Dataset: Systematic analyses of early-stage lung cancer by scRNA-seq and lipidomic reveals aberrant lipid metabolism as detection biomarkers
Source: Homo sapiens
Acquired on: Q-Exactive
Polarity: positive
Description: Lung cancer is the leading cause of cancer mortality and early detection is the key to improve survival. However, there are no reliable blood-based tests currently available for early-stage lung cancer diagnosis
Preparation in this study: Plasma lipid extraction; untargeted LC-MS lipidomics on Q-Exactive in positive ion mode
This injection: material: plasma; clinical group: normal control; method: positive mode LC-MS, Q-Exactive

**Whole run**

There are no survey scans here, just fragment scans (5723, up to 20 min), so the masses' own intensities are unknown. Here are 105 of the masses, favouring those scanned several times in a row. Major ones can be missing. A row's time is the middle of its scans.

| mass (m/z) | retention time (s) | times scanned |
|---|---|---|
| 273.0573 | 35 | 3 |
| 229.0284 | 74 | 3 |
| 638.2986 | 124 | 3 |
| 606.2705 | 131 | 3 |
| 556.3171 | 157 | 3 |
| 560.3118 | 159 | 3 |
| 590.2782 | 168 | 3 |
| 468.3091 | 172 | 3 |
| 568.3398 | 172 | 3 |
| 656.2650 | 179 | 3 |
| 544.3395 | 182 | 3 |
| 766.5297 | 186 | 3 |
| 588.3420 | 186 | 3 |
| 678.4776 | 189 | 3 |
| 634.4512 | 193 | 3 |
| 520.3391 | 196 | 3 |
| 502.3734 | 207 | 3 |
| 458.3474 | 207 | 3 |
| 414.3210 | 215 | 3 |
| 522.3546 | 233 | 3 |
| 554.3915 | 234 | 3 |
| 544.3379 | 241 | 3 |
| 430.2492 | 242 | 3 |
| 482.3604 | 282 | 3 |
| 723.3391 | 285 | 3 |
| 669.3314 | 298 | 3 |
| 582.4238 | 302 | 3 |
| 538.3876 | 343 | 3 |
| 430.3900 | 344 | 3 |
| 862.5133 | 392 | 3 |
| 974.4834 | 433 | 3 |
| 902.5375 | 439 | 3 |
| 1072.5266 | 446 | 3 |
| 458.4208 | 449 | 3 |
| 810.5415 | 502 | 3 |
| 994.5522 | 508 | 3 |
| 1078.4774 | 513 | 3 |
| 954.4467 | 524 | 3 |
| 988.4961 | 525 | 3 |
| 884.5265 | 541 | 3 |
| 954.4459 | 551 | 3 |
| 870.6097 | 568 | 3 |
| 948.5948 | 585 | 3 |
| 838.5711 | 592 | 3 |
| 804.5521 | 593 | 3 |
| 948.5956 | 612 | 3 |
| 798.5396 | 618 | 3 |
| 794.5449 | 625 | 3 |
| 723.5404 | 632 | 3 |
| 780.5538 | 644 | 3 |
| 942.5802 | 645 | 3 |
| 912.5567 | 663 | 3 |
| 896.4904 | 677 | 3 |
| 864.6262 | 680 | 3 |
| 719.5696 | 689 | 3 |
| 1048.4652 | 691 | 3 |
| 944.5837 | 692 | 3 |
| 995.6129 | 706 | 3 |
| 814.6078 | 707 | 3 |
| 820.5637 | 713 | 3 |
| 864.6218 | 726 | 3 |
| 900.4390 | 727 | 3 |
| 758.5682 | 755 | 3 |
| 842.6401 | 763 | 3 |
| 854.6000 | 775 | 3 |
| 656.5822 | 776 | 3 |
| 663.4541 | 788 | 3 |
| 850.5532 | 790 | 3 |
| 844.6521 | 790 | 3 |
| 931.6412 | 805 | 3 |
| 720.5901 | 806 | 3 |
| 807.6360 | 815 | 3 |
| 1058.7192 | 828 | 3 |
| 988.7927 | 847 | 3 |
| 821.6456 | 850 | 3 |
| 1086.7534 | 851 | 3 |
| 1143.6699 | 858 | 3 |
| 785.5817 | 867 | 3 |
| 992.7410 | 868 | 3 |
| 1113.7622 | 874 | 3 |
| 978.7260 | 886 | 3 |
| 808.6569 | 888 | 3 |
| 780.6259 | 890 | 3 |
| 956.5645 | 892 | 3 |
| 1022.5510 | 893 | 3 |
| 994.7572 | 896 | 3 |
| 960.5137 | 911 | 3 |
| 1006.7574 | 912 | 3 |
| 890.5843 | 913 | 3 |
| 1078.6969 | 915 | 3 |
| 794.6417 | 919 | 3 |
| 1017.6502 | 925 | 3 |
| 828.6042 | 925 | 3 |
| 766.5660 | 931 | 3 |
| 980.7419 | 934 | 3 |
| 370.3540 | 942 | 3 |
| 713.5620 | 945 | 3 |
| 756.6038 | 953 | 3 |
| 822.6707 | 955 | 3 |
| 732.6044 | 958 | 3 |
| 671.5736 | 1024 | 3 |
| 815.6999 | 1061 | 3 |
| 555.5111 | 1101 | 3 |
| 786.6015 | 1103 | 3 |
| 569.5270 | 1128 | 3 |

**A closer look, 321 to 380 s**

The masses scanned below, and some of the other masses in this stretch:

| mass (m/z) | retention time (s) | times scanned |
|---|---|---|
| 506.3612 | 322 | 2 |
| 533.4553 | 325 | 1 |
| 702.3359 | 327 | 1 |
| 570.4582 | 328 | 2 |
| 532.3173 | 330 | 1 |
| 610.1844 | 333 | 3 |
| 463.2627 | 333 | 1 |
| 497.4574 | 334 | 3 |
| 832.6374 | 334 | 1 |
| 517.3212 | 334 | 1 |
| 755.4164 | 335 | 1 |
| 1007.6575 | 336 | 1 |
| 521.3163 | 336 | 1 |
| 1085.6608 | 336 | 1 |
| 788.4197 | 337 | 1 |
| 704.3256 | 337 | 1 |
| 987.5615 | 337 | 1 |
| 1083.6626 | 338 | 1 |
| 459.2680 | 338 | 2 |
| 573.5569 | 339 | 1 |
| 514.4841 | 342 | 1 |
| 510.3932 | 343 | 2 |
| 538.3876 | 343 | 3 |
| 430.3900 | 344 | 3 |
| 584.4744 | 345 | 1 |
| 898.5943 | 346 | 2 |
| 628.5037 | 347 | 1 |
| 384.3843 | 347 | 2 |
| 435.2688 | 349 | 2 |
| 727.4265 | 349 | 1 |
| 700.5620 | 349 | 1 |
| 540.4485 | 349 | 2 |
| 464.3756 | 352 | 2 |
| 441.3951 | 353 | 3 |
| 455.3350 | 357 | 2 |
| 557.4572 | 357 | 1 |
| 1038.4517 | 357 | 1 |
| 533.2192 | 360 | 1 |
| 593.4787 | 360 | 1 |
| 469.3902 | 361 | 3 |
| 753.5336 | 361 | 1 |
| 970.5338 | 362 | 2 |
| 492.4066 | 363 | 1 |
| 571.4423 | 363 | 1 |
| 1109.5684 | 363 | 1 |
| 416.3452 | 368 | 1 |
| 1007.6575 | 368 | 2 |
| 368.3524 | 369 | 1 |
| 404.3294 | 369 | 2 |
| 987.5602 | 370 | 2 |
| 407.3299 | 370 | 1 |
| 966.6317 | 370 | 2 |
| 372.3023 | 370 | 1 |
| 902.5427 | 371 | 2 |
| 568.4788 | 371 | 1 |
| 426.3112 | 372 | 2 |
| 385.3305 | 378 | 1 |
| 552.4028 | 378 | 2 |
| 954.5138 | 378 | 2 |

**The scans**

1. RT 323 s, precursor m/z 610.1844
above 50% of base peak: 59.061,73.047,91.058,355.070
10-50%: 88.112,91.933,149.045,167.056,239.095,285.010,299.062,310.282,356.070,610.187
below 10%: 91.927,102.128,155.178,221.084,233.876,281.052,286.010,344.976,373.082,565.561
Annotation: Reads as siloxane background ion.

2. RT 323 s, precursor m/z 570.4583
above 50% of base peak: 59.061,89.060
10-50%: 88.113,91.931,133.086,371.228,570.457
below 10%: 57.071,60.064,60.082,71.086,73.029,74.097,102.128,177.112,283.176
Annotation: Best ion formula, uncertain: C29H64NO9+. The call may need more than this one scan.

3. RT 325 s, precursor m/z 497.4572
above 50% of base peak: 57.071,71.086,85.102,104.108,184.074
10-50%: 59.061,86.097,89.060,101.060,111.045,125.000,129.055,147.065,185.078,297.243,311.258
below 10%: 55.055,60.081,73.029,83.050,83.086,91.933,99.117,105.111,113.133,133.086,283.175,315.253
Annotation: Small ions: 104.108 C5H14NO+, 86.097 C5H12N+, 85.102 C6H13+, 71.086 C5H11+, 57.071 C4H9+.

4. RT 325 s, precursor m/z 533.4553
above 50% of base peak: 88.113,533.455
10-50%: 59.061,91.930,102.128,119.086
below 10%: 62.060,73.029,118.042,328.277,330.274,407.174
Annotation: Ion formula C32H62NaO4+; adduct and structure open. This ion alone may not settle the call. Some main peaks are unassigned, so the spectrum may be mixed.

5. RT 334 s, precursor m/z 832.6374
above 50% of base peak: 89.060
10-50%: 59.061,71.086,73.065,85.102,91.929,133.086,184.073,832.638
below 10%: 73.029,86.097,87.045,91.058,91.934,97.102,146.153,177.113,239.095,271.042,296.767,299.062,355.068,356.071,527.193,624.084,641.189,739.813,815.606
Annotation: Small ions: 89.060 C4H9O2+, 85.102 C6H13+, 73.065 C4H9O+, 71.086 C5H11+, 59.061 C2H7N2+.

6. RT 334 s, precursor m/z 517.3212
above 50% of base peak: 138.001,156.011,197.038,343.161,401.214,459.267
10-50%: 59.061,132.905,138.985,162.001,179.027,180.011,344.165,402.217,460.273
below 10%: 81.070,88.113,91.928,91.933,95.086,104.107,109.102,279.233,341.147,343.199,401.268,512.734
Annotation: Small ions: 104.107 C5H14NO+, 95.086 C7H11+, 88.113 C5H14N+, 59.061 C2H7N2+.

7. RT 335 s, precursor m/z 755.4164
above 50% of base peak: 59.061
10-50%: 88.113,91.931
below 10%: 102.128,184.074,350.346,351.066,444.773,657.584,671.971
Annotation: Small ions: 88.113 C5H14N+, 59.061 C2H7N2+.

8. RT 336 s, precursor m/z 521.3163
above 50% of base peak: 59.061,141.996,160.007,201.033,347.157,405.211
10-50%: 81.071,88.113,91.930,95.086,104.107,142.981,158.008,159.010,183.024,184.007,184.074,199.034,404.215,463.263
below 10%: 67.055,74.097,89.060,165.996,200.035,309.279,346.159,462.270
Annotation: Small ions: 104.107 C5H14NO+, 95.086 C7H11+, 88.113 C5H14N+, 81.071 C6H9+, 59.061 C2H7N2+.

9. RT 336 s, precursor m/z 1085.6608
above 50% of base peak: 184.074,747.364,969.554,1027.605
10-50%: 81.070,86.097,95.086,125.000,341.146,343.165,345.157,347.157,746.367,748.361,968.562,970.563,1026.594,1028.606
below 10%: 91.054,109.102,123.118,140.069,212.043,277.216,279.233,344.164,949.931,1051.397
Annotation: Losses from the precursor: C3H9N to 1026.594. Small ions: 95.086 C7H11+, 86.097 C5H12N+, 81.070 C6H9+.

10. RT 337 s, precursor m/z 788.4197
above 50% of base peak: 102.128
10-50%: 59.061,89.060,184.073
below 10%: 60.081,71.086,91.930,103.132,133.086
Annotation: Small ions: 102.128 C6H16N+, 89.060 C4H9O2+, 60.081 C3H10N+, 59.061 C2H7N2+.

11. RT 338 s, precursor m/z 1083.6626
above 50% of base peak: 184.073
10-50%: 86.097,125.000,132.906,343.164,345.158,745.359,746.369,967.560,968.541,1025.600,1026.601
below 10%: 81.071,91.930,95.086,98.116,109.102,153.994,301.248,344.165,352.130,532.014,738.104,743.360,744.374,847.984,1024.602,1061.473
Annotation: Small ions: 109.102 C8H13+, 95.086 C7H11+, 86.097 C5H12N+, 81.071 C6H9+.

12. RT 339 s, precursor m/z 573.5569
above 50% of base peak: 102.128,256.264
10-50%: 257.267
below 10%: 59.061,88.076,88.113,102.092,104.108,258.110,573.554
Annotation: Small ions: 104.108 C5H14NO+, 102.128 C6H16N+, 88.076 C4H10NO+, 59.061 C2H7N2+. Candidate ion formulas, none certain: C34H73N2O4+, score 0.82.

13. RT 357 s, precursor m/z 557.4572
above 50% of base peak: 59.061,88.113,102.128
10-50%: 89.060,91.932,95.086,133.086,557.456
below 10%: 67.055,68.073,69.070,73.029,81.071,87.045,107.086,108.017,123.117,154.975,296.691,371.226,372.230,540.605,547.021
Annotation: Small ions: 102.128 C6H16N+, 95.086 C7H11+, 89.060 C4H9O2+, 88.113 C5H14N+, 59.061 C2H7N2+.

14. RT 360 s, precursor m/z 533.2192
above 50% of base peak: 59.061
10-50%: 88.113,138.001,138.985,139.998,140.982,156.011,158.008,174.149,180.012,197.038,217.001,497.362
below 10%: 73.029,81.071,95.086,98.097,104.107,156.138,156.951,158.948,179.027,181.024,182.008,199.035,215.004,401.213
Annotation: Small ions: 88.113 C5H14N+, 59.061 C2H7N2+.

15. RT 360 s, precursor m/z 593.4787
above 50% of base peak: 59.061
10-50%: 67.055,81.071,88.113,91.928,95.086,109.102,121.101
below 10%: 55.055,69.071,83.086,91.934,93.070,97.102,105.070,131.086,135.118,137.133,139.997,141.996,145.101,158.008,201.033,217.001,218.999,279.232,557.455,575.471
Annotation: Best ion formula, uncertain: C36H65O6+. This ion alone may not settle the call.

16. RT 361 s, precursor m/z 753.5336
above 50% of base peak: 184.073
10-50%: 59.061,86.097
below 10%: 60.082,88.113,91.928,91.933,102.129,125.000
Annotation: Small ions: 102.129 C6H16N+, 88.113 C5H14N+, 86.097 C5H12N+, 59.061 C2H7N2+.

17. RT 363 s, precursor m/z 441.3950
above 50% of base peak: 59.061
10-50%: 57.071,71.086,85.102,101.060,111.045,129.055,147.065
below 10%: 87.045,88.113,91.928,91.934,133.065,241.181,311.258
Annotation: Likely formula C27H52O4 ([M+H]+, ion C27H53O4+).
Ranked candidates for C27H52O4 [M+H]+:
- CCCCCCCCCCCCCOC(=O)CCCCC(=O)OCCCCCCCC (in silico): 14%
- something else: 86%

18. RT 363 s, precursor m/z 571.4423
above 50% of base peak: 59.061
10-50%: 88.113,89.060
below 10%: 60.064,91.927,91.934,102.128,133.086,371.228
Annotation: Small ions: 102.128 C6H16N+, 89.060 C4H9O2+, 88.113 C5H14N+, 59.061 C2H7N2+.

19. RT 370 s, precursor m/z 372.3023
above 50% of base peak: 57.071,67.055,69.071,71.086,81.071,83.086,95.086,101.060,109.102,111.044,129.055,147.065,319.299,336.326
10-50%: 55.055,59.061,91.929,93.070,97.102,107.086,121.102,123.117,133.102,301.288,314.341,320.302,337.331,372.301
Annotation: Losses from the precursor: HCl to 336.326. Small ions: 95.086 C7H11+, 83.086 C6H11+, 81.071 C6H9+, 71.086 C5H11+, 69.071 C5H9+.

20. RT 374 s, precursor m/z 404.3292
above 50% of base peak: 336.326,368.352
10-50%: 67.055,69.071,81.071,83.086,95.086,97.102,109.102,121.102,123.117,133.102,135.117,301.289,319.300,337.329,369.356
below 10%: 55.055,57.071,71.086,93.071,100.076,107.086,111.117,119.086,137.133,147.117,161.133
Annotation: Losses from the precursor: HCl to 368.352. Best ion formula, uncertain: C23H47ClNO2+.

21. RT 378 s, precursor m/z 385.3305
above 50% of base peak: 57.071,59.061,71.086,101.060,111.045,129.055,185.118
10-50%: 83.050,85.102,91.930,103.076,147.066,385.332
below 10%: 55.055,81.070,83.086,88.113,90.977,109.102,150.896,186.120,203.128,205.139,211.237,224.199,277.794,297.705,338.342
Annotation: Likely formula C23H44O4 ([M+H]+, ion C23H45O4+).
Ranked candidates for C23H44O4 [M+H]+:
- CCCCCCCCCCCCCOC(=O)CCCCC(=O)OCC(C)C (in silico): 8%
- CCCCCCCCCCCCCOC(=O)CCCCC(=O)OCCCC (in silico): 3%
- something else: 89%

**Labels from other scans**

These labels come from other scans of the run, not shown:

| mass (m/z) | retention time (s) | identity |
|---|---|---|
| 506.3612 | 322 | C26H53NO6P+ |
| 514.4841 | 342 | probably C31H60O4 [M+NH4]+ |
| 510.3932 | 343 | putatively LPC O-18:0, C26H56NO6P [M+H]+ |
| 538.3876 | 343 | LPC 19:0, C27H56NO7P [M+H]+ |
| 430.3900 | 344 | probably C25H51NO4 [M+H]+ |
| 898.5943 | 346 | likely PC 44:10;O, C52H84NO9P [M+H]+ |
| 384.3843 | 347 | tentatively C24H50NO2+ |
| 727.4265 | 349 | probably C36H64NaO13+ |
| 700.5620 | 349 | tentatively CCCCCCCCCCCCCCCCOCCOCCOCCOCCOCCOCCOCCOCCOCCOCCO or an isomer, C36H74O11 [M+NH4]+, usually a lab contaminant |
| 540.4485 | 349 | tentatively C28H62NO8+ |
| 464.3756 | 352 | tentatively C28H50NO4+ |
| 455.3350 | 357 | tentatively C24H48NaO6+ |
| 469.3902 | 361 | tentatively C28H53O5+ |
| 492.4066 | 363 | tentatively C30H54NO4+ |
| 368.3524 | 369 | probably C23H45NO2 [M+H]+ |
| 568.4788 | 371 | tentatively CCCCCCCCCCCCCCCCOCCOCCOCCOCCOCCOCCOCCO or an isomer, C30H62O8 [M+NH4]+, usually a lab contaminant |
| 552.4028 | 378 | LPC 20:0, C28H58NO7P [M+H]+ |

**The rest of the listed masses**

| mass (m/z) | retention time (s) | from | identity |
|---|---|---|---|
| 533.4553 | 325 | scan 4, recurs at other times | probably C32H62NaO4+ (the spectrum may be mixed) (perhaps background, or a peak's tail) |
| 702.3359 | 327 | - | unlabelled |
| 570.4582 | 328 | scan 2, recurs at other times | tentatively C29H64NO9+ (perhaps background, or a peak's tail) |
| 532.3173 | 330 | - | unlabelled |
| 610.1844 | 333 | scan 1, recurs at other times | probably a siloxane background ion (perhaps background, or a peak's tail) |
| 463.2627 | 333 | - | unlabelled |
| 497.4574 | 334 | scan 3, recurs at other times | unlabelled (perhaps background, or a peak's tail) |
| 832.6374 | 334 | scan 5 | unlabelled |
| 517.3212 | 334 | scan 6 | unlabelled |
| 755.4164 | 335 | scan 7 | unlabelled |
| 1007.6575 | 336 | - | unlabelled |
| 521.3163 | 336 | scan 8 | unlabelled |
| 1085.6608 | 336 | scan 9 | unlabelled |
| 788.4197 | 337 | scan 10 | unlabelled |
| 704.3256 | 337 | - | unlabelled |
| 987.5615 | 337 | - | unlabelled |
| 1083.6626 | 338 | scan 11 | unlabelled |
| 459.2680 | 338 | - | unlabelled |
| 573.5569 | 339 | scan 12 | unlabelled |
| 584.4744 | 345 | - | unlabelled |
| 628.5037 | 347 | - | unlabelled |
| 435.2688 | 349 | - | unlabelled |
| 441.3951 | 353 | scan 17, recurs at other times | probably C27H52O4 [M+H]+ (perhaps background, or a peak's tail) |
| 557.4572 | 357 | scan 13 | unlabelled |
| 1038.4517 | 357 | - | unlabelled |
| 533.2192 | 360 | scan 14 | unlabelled |
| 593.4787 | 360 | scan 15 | tentatively C36H65O6+ |
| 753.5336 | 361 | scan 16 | unlabelled |
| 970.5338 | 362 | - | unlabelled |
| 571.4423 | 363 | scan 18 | unlabelled |
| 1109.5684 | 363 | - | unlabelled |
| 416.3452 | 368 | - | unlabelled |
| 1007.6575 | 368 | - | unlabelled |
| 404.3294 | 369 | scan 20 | tentatively C23H47ClNO2+ |
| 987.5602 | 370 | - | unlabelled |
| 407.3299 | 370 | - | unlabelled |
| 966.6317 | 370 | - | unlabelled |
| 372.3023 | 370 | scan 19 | unlabelled |
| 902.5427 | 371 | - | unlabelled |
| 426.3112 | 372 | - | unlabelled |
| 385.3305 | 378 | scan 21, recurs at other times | probably C23H44O4 [M+H]+ (perhaps background, or a peak's tail) |
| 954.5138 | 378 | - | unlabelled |